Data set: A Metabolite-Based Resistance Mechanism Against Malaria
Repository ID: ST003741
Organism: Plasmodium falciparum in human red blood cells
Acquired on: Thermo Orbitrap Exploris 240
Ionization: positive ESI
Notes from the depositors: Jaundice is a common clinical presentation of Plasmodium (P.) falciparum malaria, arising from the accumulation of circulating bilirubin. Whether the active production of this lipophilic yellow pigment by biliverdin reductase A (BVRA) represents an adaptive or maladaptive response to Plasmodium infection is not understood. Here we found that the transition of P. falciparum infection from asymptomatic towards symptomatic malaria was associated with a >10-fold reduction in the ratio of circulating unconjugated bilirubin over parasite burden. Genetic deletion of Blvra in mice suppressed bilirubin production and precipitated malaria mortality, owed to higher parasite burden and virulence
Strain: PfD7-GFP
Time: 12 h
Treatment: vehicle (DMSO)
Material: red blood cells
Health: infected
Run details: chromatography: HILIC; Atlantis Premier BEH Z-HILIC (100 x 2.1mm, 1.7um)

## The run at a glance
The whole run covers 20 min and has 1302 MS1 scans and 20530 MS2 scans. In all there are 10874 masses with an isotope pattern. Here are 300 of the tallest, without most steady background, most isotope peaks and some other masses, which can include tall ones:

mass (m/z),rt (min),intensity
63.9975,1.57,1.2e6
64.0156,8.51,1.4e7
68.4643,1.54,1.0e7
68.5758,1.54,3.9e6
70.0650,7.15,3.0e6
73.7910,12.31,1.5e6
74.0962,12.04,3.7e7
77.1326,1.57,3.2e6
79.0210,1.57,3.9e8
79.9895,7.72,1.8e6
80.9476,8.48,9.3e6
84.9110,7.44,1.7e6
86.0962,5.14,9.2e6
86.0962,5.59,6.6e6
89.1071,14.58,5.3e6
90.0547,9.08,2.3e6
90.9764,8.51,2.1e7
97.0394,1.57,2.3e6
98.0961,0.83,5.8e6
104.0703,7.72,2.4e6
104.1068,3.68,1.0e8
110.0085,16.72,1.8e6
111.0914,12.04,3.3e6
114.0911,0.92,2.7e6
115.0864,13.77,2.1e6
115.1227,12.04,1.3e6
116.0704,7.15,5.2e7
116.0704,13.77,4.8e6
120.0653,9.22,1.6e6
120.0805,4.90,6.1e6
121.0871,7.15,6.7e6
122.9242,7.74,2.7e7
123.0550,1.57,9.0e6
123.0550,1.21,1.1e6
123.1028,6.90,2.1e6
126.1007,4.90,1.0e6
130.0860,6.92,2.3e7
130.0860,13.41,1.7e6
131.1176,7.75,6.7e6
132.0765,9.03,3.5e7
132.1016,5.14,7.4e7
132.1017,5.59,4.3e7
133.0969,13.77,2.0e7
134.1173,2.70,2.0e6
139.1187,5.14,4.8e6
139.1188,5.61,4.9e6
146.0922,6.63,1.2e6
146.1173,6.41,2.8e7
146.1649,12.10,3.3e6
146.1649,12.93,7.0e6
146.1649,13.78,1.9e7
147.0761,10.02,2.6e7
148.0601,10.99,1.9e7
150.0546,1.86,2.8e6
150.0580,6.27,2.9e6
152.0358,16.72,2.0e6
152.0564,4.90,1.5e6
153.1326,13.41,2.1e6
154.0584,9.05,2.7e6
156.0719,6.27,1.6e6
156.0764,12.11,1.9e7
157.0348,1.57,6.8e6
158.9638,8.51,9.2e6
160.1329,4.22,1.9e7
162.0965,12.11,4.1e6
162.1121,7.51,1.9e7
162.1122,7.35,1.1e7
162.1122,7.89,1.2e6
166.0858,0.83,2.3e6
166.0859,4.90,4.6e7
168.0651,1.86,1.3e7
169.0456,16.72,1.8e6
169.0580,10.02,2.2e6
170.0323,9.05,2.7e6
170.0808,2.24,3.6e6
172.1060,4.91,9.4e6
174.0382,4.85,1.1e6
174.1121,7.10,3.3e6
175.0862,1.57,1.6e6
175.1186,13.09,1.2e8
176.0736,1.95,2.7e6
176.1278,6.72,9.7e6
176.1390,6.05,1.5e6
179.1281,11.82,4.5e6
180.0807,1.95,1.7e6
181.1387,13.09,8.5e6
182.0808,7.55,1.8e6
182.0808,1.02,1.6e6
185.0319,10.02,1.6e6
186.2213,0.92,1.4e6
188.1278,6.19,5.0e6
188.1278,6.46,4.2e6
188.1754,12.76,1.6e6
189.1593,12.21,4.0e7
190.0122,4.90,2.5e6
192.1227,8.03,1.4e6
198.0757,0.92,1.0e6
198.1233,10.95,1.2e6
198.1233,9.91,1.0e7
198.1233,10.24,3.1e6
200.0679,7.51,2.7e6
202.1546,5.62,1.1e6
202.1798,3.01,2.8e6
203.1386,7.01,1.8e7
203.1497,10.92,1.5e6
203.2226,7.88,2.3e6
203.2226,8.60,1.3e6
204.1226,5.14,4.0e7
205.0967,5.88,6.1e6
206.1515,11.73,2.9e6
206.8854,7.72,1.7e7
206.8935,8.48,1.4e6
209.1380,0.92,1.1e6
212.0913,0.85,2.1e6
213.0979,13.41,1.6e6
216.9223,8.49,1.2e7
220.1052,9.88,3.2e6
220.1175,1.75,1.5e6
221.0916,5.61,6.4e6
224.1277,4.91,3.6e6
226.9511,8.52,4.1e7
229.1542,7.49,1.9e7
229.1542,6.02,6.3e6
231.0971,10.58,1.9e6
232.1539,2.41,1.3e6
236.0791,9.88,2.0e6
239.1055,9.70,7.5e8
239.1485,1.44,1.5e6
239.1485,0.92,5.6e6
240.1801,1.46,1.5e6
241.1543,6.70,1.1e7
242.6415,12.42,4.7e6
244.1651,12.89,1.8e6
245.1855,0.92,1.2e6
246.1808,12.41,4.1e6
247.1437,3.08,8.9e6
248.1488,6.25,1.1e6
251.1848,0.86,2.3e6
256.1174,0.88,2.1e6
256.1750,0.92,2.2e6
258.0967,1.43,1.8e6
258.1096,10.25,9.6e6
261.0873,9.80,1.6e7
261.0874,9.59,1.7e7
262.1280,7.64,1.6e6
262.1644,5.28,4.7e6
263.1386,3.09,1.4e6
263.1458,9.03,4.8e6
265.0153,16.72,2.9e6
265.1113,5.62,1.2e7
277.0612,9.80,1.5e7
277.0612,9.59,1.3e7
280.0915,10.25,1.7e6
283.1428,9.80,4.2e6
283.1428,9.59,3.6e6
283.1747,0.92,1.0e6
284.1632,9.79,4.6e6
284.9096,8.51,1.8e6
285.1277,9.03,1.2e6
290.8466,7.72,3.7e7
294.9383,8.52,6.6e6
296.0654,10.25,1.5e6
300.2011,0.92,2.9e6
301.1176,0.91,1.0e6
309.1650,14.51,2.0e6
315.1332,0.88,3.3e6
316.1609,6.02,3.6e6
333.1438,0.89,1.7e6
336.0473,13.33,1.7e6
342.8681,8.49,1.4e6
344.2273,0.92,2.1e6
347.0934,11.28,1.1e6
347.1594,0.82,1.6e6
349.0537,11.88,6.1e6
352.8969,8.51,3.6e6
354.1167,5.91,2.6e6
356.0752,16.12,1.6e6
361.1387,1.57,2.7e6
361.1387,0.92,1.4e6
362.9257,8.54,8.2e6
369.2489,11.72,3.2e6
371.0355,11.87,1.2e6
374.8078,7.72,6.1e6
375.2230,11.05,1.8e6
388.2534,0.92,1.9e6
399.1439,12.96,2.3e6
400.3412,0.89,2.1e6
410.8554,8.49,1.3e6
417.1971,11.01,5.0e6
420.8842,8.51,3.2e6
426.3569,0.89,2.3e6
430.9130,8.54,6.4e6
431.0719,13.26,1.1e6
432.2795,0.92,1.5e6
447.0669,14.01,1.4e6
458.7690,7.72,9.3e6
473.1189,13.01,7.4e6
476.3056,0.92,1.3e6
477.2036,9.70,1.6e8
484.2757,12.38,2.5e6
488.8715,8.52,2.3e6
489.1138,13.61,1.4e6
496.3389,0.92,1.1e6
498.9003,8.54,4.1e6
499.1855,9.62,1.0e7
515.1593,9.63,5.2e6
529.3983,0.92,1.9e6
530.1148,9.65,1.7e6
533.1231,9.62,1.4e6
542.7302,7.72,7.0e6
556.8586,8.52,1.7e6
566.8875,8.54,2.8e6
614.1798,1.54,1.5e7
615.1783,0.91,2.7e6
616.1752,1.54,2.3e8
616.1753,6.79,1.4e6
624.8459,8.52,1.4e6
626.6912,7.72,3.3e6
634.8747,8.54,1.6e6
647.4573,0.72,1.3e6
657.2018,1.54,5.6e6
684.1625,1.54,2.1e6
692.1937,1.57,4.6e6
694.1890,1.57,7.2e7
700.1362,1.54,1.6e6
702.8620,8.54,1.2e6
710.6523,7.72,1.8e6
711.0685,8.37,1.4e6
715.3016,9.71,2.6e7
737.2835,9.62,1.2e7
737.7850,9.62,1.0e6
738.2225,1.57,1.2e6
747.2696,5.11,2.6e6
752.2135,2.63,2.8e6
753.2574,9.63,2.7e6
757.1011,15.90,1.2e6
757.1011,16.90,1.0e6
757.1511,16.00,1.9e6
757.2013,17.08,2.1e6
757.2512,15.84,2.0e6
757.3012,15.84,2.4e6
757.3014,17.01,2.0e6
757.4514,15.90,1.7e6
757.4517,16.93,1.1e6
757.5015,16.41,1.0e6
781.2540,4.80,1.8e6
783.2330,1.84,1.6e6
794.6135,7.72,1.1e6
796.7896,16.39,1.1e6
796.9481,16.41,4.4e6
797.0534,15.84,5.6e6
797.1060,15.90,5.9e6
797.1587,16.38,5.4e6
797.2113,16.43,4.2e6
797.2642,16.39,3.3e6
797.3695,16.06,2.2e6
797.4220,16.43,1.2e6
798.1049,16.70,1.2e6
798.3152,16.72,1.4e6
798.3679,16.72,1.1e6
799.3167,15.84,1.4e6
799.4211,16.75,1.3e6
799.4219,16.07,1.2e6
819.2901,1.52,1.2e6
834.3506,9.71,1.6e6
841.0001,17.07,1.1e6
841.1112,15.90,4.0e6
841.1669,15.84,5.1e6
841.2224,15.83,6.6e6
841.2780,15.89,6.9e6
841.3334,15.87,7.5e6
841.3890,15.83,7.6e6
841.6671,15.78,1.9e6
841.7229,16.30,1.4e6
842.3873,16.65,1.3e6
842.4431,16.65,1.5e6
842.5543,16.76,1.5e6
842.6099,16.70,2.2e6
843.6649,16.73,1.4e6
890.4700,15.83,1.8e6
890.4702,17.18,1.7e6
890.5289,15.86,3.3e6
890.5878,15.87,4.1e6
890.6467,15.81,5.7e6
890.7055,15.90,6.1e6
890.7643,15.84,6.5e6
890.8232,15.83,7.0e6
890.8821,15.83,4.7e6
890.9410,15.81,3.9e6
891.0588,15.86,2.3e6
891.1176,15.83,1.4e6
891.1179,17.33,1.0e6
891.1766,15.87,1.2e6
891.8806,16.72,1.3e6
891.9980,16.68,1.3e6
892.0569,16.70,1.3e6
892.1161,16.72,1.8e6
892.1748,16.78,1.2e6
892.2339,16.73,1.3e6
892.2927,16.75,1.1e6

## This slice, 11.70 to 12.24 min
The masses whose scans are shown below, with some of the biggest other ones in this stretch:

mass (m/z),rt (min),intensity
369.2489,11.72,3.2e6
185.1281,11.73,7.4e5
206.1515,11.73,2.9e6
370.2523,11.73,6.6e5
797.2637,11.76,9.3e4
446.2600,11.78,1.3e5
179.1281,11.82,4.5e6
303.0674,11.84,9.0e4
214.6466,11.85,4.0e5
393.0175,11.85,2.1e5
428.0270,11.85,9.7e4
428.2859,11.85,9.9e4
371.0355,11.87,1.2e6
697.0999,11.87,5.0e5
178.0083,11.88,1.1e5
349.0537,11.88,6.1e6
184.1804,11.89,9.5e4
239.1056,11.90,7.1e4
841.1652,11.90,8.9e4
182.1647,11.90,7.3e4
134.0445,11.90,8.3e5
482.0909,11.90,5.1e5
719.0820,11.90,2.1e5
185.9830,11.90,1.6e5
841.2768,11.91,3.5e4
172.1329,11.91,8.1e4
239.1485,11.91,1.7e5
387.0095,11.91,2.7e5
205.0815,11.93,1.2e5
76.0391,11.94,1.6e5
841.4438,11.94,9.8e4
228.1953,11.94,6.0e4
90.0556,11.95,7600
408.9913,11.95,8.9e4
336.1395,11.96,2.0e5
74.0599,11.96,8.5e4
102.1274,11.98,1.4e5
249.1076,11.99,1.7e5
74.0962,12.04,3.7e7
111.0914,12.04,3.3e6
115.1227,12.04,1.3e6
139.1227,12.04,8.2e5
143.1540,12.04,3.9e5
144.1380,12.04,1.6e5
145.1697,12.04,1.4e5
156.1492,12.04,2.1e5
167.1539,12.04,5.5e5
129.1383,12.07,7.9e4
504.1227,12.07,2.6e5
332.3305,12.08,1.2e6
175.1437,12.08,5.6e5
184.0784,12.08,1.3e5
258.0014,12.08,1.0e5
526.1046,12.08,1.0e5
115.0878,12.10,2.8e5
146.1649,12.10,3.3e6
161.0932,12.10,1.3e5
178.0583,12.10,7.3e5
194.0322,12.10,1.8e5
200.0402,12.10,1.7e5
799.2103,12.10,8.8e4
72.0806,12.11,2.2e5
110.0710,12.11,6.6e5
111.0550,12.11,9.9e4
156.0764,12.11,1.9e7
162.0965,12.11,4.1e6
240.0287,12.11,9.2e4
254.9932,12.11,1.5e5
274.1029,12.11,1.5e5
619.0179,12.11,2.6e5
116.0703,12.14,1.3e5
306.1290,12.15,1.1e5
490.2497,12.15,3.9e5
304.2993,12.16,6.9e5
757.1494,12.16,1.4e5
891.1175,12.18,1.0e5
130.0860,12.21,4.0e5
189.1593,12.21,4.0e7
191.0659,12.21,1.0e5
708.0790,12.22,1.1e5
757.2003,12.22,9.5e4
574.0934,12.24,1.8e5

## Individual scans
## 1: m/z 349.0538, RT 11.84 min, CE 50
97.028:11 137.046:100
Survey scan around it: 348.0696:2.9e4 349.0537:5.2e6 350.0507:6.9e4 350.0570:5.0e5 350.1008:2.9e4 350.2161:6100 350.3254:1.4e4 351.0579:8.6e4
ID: Putatively Inosine-5'-monophosphate (C10H13N4O8P, [M+H]+): O=P(O)(O)OCC1OC(n2cnc3c(O)ncnc32)C(O)C1O No standard was run, so an isomer is possible.
Peaks: m/z 97.028 C5H5O2+; m/z 137.046 C5H5N4O+ from *n1cnc2c(O)ncnc21

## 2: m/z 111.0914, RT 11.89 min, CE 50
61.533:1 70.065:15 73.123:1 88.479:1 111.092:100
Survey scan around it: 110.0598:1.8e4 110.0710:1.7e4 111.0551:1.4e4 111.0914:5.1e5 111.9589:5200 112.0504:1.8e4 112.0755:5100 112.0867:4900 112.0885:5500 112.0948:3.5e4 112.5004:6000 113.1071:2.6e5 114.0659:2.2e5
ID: Composition C6H11N2+; not identified further. A better scan would help confirm this.
Peaks: m/z 70.065 C4H8N+ (C2H3N lost); m/z 111.092 C6H11N2+ precursor

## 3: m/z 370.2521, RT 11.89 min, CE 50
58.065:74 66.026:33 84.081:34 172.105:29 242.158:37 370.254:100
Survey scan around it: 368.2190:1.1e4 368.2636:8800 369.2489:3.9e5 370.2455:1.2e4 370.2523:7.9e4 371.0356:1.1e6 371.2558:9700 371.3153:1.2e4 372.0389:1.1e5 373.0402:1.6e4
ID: Best ion formula, uncertain: C18H33N4O4+. What was isolated is the M+1 isotope of that ion.

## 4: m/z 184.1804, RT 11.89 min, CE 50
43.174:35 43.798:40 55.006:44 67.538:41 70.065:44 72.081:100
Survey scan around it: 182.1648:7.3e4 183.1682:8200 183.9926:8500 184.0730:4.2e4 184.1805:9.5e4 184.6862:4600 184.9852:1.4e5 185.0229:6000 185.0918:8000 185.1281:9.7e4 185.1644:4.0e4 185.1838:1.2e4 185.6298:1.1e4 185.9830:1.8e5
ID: Ion C10H22N3+, likely [M+H]+ of C10H21N3; structure open. Some main peaks are unassigned, so the spectrum may be mixed.

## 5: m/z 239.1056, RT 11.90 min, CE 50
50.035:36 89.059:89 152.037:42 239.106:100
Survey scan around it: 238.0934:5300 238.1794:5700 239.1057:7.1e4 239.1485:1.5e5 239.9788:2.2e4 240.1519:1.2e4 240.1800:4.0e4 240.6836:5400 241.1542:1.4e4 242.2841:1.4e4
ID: Best ion formula, uncertain: C8H19N2O4S+. The spectrum may be mixed.
Peaks: m/z 89.059 C4H9O2+; m/z 152.037 C4H10NO3S+ (C4H9NO lost); m/z 239.106 C8H19N2O4S+ precursor

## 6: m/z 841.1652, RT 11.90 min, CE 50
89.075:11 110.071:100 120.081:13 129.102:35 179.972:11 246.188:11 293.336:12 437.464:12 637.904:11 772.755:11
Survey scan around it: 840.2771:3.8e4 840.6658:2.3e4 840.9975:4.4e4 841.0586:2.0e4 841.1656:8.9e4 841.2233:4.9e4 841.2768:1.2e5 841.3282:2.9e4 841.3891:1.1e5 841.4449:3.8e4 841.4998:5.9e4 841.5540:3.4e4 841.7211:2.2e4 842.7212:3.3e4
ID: Fragments with one fitting formula: 129.102 C6H13N2O+, 110.071 C5H8N3+. Possible markers: 110.071 (histidine immonium). No formula scored well. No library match. The spectrum may be mixed.

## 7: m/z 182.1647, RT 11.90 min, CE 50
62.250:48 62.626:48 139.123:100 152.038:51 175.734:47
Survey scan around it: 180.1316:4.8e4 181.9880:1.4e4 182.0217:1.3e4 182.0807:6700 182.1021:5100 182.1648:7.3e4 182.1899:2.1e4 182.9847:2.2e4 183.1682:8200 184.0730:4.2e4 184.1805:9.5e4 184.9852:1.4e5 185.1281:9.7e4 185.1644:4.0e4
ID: Composition C10H20N3+; not identified further. A better scan would help confirm this. Some main peaks are unassigned, so the spectrum may be mixed.

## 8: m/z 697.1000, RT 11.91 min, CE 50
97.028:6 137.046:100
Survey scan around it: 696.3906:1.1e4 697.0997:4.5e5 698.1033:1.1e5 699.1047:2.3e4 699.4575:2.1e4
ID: Appears at about the same time as scan 1, and together they fit one molecule, C10H13N4O8P, as [M+H]+ there and [2M+H]+ here. The ion is then C20H27N8O16P2+.
Peaks: m/z 97.028 C5H5O2+; m/z 137.046 C5H5N4O+

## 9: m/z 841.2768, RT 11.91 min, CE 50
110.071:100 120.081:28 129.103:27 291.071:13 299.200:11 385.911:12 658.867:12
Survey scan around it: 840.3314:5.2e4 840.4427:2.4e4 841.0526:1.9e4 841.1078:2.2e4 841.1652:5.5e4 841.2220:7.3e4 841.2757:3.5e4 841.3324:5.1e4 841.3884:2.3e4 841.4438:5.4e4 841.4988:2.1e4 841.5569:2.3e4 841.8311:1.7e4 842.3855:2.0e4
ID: Fragments with one fitting formula: 120.081 C8H10N+, 110.071 C5H8N3+. Possible markers: 120.081 (phenylalanine immonium), 110.071 (histidine immonium). No formula scored well. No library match. The spectrum may be mixed.

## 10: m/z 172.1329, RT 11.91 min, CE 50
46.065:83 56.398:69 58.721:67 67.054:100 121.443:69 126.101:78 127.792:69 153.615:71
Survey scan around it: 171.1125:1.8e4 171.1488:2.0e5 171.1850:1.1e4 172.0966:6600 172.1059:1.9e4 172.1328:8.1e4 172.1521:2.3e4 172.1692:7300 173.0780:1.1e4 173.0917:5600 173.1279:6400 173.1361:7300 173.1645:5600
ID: Composition C9H18NO2+; not identified further. Some main peaks are unassigned, so the spectrum may be mixed.

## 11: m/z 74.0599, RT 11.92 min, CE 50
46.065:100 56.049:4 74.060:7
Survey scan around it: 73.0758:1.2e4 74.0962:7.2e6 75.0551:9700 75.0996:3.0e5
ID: Tentatively Dimethylformamide, CN(C)C=O (C3H7NO, [M+H]+). The spectrum may be mixed.
Ranked candidates for C3H7NO [M+H]+: Dimethylformamide, CN(C)C=O: 53%; N-Methylacetamide, CNC(C)=O: 13%; Aminoacetone, CC(=O)CN: 4%; Propanamide, CCC(N)=O: 3%; other: 27%
Peaks: m/z 46.065 C2H8N+ (CO lost); m/z 56.049 C3H6N+ (H2O lost); m/z 74.060 C3H8NO+ precursor

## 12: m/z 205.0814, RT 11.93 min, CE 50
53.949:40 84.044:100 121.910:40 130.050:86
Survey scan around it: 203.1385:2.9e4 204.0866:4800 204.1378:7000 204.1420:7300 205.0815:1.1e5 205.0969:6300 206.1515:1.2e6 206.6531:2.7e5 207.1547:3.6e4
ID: Tentatively Glutamylglycine, NC(CCC(=O)NCC(=O)O)C(=O)O (C7H12N2O5, [M+H]+).
Ranked candidates for C7H12N2O5 [M+H]+: Glutamylglycine, NC(CCC(=O)NCC(=O)O)C(=O)O: 50%; glycyl-glutamate, NCC(=O)NC(CCC(=O)O)C(=O)O: 33%; other: 17%
Peaks: m/z 84.044 C4H6NO+; m/z 130.050 C5H8NO3+ (C2H5NO2 lost)

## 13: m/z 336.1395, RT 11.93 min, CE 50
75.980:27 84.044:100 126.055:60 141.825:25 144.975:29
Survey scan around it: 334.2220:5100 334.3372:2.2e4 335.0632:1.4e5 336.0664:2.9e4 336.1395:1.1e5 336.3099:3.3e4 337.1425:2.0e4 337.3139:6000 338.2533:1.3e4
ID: Tentatively Aspartylglycosamine, CC(=O)NC1C(NC(=O)CC(N)C(=O)O)OC(CO)C(O)C1O (C12H21N3O8, [M+H]+).
Ranked candidates for C12H21N3O8 [M+H]+: Aspartylglycosamine, CC(=O)NC1C(NC(=O)CC(N)C(=O)O)OC(CO)C(O)C1O: 65%; CC(=O)NC1C(NC(CC(N)=O)C(=O)O)OC(CO)C(O)C1O: 4%; CC(=O)NC1C(OC(=O)C(N)CC(N)=O)OC(CO)C(O)C1O: 3%; other: 28%
Peaks: m/z 84.044 C4H6NO+; m/z 126.055 C6H8NO2+

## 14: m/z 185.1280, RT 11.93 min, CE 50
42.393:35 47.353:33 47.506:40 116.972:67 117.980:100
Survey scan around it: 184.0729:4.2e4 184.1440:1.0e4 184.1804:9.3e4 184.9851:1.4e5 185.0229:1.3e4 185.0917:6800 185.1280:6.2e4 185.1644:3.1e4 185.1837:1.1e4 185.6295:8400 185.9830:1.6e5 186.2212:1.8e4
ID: Likely multiply charged ion. Another ion of the same compound would help confirm this. The spectrum may be mixed.

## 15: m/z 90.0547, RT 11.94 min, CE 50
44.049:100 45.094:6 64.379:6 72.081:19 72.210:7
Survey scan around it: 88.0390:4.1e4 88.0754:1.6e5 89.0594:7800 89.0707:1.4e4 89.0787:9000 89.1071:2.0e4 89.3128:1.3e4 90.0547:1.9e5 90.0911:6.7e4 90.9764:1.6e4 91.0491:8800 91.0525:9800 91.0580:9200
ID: Tentatively Alanine, CC(N)C(=O)O (C3H7NO2, [M+H]+).
Ranked candidates for C3H7NO2 [M+H]+: Alanine, CC(N)C(=O)O: 51%; Sarcosine, CNCC(=O)O: 13%; other: 36%
Peaks: m/z 44.049 C2H6N+ (CH2O2 lost)

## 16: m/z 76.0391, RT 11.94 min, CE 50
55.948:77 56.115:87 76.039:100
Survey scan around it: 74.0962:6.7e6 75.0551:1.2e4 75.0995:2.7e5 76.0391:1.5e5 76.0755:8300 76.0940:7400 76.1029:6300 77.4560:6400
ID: Best ion formula, uncertain: C2H6NO2+. A better scan would help confirm this. Some main peaks are unassigned, so the spectrum may be mixed.

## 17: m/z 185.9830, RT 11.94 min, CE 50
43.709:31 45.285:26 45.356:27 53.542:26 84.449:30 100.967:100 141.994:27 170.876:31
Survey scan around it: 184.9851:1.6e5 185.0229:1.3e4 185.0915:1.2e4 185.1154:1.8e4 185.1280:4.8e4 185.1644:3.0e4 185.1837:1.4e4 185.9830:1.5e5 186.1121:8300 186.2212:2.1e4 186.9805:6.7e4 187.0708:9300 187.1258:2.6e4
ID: Likely inorganic or metal-containing ion. A better scan would help confirm this.

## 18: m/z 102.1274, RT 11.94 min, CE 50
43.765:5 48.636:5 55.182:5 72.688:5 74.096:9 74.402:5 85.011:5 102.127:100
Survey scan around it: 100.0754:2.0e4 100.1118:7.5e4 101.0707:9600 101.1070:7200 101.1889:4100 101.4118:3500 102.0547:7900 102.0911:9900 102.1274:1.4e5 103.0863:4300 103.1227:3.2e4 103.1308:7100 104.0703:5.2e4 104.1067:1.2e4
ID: Composition C6H16N+; not identified further. A better scan would help confirm this.

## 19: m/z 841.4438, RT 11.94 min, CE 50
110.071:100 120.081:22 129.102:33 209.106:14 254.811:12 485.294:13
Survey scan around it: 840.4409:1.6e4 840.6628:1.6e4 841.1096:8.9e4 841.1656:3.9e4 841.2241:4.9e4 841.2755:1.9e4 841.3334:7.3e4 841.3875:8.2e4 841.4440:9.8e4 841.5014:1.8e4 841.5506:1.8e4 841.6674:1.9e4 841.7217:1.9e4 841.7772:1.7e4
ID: Fragments with one fitting formula: 129.102 C6H13N2O+, 120.081 C8H10N+, 110.071 C5H8N3+. Possible markers: 120.081 (phenylalanine immonium), 110.071 (histidine immonium). No formula scored well. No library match. The spectrum may be mixed.

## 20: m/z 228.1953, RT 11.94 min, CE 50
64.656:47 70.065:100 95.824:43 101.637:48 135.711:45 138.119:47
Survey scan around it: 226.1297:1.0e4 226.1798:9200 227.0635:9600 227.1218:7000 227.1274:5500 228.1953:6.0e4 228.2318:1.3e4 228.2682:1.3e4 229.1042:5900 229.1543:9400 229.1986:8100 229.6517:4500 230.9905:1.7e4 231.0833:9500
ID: Composition C13H26NO2+; not identified further. A better scan would help confirm this. Some main peaks are unassigned, so the spectrum may be mixed.

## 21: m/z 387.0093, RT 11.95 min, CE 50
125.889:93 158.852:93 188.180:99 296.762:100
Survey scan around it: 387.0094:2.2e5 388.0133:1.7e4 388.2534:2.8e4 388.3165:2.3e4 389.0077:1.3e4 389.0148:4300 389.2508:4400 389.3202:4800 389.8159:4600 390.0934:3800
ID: Elutes with scan 1, and together they fit one molecule, C10H13N4O8P, as [M+H]+ there and [M+K]+ here. The ion is then C10H13KN4O8P+.

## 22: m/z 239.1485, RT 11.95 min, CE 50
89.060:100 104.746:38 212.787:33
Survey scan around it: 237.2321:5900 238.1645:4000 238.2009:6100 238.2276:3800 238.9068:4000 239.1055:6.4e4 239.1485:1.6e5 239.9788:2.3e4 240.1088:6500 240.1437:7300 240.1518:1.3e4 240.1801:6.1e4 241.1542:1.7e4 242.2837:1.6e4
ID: Composition C10H23O6+; not identified further. A better scan would help confirm this.
Ranked candidates for C10H22O6 [M+H]+: pentaethylene glycol, OCCOCCOCCOCCOCCO: 41%; other: 59%
Peaks: m/z 89.060 C4H9O2+

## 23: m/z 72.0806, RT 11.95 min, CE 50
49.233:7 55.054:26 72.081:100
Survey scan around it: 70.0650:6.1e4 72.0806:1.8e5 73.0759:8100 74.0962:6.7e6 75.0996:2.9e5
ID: Composition C4H10N+; not identified further. A better scan would help confirm this.
Peaks: m/z 55.054 C4H7+ (NH3 lost); m/z 72.081 C4H10N+ precursor

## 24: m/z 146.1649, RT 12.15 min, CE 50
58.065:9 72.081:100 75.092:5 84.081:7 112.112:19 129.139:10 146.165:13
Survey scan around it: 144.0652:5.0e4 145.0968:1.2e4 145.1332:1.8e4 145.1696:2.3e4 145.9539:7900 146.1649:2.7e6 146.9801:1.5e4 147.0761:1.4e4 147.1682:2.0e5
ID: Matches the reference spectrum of spermidine. Formula C7H19N3, ion [M+H]+, structure NCCCCNCCCN.
Peaks: m/z 58.065 C3H8N+ (C4H12N2 lost); m/z 72.081 C4H10N+ from *CCCCN; m/z 75.092 C3H11N2+ (C4H9N lost); m/z 129.139 C7H17N2+ (NH3 lost); m/z 146.165 C7H20N3+ precursor

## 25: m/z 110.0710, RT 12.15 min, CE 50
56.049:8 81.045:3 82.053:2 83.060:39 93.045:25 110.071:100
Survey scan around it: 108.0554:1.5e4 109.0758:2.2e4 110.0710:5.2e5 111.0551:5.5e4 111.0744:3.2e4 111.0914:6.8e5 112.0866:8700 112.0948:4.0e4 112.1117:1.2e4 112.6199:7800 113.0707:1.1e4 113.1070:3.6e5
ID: Composition C5H8N3+; not identified further. Possibly formed in the source.
Peaks: m/z 56.049 C3H6N+ (C2H2N2 lost); m/z 81.045 C4H5N2+ (CH3N lost); m/z 83.060 C4H7N2+ (HCN lost); m/z 93.045 C5H5N2+ (NH3 lost); m/z 110.071 C5H8N3+ precursor

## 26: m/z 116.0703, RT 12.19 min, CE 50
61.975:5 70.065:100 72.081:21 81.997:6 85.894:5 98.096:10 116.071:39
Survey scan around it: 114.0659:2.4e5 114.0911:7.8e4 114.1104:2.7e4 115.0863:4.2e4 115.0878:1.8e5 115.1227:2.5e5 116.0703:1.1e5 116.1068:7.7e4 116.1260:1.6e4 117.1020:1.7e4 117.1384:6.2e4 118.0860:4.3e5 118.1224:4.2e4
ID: [M+H]+ of C5H9NO2: Proline, O=C(O)C1CCCN1.
Ranked candidates for C5H9NO2 [M+H]+: Proline, O=C(O)C1CCCN1: 95%; other: 5%
Peaks: m/z 70.065 C4H8N+ pyrrolinium (proline/pyrrolidine immonium); m/z 72.081 C4H10N+ (CO2 lost); m/z 116.071 C5H10NO2+ precursor

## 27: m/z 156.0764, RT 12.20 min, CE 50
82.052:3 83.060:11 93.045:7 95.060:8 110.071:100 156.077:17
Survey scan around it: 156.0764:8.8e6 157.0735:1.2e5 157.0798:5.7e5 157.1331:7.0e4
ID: Level 2: histidine | C6H9N3O2 | [M+H]+ | c1ncc(CC(N)C(=O)O)[nH]1.
Peaks: m/z 83.060 C4H7N2+ from *Cc1cnc[nH]1; m/z 93.045 C5H5N2+ (CH5NO2 lost); m/z 95.060 C5H7N2+ (CH3NO2 lost); m/z 110.071 C5H8N3+ histidine immonium; m/z 156.077 C6H10N3O2+ precursor

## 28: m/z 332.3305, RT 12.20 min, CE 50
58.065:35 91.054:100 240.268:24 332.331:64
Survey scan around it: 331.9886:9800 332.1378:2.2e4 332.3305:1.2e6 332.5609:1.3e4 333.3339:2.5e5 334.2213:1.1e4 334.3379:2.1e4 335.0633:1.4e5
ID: Composition C23H42N+; not identified further.
Peaks: m/z 58.065 C3H8N+; m/z 91.054 C7H7+; m/z 240.268 C16H34N+ (C7H8 lost); m/z 332.331 C23H42N+ precursor

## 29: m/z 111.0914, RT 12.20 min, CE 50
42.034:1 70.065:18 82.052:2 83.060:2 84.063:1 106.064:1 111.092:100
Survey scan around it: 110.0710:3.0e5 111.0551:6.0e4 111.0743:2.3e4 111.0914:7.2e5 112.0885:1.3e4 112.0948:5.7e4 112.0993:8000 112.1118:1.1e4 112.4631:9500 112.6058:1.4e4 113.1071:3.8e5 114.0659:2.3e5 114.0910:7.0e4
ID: Composition C6H11N2+; not identified further.
Peaks: m/z 42.034 C2H4N+ (C4H7N lost); m/z 70.065 C4H8N+ (C2H3N lost); m/z 83.060 C4H7N2+ (C2H4 lost); m/z 111.092 C6H11N2+ precursor

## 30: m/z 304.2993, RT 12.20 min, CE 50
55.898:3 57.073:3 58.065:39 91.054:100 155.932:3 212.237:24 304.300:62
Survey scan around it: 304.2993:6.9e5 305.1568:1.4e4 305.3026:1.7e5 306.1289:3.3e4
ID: Benzododecinium, CCCCCCCCCCCC[N+](C)(C)Cc1ccccc1 or a close isomer (C21H38N, [M]+).
Peaks: m/z 58.065 C3H8N+; m/z 91.054 C7H7+; m/z 212.237 C14H30N+ (C7H8 lost); m/z 304.300 C21H38N+ precursor

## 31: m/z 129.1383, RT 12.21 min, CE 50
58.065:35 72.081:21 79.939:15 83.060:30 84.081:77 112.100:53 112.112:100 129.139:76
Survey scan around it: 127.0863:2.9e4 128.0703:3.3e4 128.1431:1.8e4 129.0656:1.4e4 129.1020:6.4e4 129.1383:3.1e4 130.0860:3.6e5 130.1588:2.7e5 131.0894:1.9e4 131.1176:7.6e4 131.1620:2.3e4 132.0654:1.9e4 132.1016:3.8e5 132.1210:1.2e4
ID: Comes out with scan 24, and the two masses fit one molecule, C7H19N3, as [M+H]+ there and [M+H-NH3]+ here. That would make the ion C7H17N2+.
Peaks: m/z 58.065 C3H8N+ (C4H9N lost); m/z 72.081 C4H10N+ (C3H7N lost); m/z 84.081 C5H10N+ (C2H7N lost); m/z 112.112 C7H14N+ (NH3 lost); m/z 129.139 C7H17N2+ precursor

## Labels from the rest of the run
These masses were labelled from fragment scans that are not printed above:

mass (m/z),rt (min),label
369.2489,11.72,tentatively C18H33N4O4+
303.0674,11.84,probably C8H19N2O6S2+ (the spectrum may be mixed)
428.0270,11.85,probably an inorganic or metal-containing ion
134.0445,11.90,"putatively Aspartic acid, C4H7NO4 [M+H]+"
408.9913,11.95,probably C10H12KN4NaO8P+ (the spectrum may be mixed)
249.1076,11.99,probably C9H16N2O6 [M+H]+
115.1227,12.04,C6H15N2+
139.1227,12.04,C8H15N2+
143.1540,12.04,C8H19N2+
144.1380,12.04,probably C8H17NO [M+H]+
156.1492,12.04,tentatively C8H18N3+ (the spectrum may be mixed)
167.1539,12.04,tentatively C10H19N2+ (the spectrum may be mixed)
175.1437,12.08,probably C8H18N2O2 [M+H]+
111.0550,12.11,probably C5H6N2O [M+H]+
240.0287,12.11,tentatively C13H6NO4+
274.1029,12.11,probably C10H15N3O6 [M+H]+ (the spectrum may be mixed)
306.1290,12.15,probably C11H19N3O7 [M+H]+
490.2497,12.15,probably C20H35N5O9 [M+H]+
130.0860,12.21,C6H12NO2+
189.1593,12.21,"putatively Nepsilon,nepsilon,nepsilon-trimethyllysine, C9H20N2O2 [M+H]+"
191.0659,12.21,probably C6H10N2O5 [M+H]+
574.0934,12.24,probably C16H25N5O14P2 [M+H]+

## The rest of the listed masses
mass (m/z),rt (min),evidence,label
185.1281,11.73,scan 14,probably a multiply charged ion
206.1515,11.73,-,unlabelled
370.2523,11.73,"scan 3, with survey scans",probably an isotope peak of 369.2489
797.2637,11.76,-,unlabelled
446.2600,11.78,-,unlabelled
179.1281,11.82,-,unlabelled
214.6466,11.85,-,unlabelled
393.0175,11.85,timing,probably [M+2Na-H]+ of the molecule that gives 349.0537 (putatively Inosine-5'-monophosphate)
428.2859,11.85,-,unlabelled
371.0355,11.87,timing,probably [M+Na]+ of the molecule that gives 349.0537 (putatively Inosine-5'-monophosphate)
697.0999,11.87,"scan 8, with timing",probably [2M+H]+ of the molecule that gives 349.0537 (putatively Inosine-5'-monophosphate)
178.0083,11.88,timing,probably [M+2Na-H]+ of the molecule that gives 134.0445 (putatively Aspartic acid)
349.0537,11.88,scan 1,"putatively Inosine-5'-monophosphate, C10H13N4O8P [M+H]+"
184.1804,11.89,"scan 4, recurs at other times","probably C10H21N3 [M+H]+ (the spectrum may be mixed) (perhaps background, or a peak's tail)"
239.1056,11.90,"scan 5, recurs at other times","tentatively C8H19N2O4S+ (the spectrum may be mixed) (perhaps background, or a peak's tail)"
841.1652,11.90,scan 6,unlabelled
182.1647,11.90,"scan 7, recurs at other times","probably C10H20N3+ (the spectrum may be mixed) (perhaps background, or a peak's tail)"
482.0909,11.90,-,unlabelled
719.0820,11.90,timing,probably [2M+Na]+ of the molecule that gives 349.0537 (putatively Inosine-5'-monophosphate)
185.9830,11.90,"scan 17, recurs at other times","probably an inorganic or metal-containing ion (perhaps background, or a peak's tail)"
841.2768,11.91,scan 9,unlabelled
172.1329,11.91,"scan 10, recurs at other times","probably C9H18NO2+ (the spectrum may be mixed) (perhaps background, or a peak's tail)"
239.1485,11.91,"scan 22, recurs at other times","probably C10H23O6+ (perhaps background, or a peak's tail)"
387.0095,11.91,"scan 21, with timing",probably [M+K]+ of the molecule that gives 349.0537 (putatively Inosine-5'-monophosphate)
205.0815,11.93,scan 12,"tentatively Glutamylglycine, C7H12N2O5 [M+H]+"
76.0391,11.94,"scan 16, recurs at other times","tentatively C2H6NO2+ (the spectrum may be mixed) (perhaps background, or a peak's tail)"
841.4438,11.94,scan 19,unlabelled
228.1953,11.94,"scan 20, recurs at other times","probably C13H26NO2+ (the spectrum may be mixed) (perhaps background, or a peak's tail)"
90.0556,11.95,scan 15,"tentatively Alanine, C3H7NO2 [M+H]+"
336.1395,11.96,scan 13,"tentatively Aspartylglycosamine, C12H21N3O8 [M+H]+"
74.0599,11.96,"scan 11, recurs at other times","tentatively Dimethylformamide, C3H7NO [M+H]+ (the spectrum may be mixed), usually a lab contaminant (perhaps background, or a peak's tail)"
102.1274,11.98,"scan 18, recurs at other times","probably C6H16N+ (perhaps background, or a peak's tail)"
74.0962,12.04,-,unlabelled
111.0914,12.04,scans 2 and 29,probably C6H11N2+
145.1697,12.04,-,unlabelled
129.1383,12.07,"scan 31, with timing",probably [M+H-NH3]+ of the molecule that gives 146.1649 (putatively spermidine)
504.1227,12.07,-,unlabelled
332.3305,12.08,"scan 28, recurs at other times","C23H42N+ (perhaps background, or a peak's tail)"
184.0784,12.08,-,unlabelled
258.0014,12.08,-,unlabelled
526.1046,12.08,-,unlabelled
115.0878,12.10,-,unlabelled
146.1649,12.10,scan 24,"putatively spermidine, C7H19N3 [M+H]+"
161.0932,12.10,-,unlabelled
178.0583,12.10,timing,probably [M+Na]+ of the molecule that gives 156.0764 (putatively histidine)
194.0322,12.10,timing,probably [M+K]+ of the molecule that gives 156.0764 (putatively histidine)
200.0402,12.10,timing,probably [M+2Na-H]+ of the molecule that gives 156.0764 (putatively histidine)
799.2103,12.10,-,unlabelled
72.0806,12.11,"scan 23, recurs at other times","probably C4H10N+ (perhaps background, or a peak's tail)"
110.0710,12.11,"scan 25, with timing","C5H8N3+, probably an in-source fragment of the molecule that gives 156.0764 (putatively histidine)"
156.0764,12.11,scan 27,"putatively histidine, C6H9N3O2 [M+H]+"
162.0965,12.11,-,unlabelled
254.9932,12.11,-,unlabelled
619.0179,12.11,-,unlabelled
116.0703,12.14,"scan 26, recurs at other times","Proline, C5H9NO2 [M+H]+ (perhaps background, or a peak's tail)"
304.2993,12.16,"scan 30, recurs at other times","Benzododecinium or an isomer, C21H38N [M]+, usually a lab contaminant (perhaps background, or a peak's tail)"
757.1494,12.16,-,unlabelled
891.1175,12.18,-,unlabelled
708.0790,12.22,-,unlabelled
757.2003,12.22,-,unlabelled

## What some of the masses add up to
- At 11.88 min, 6 masses probably come from one molecule, putatively Inosine-5'-monophosphate (C10H13N4O8P): 349.0537 [M+H]+, 371.0355 [M+Na]+, 387.0095 [M+K]+, 393.0175 [M+2Na-H]+, 697.0999 [2M+H]+ and 719.0820 [2M+Na]+.
- At 11.90 min, 2 masses probably come from one molecule, putatively Aspartic acid (C4H7NO4): 134.0445 [M+H]+ and 178.0083 [M+2Na-H]+.
- At 12.10 min, 2 masses probably come from one molecule, putatively spermidine (C7H19N3): 146.1649 [M+H]+ and 129.1383 [M+H-NH3]+.
- At 12.11 min, 5 masses probably come from one molecule, putatively histidine (C6H9N3O2): 156.0764 [M+H]+, 178.0583 [M+Na]+, 194.0322 [M+K]+, 200.0402 [M+2Na-H]+ and 110.0710 fragment.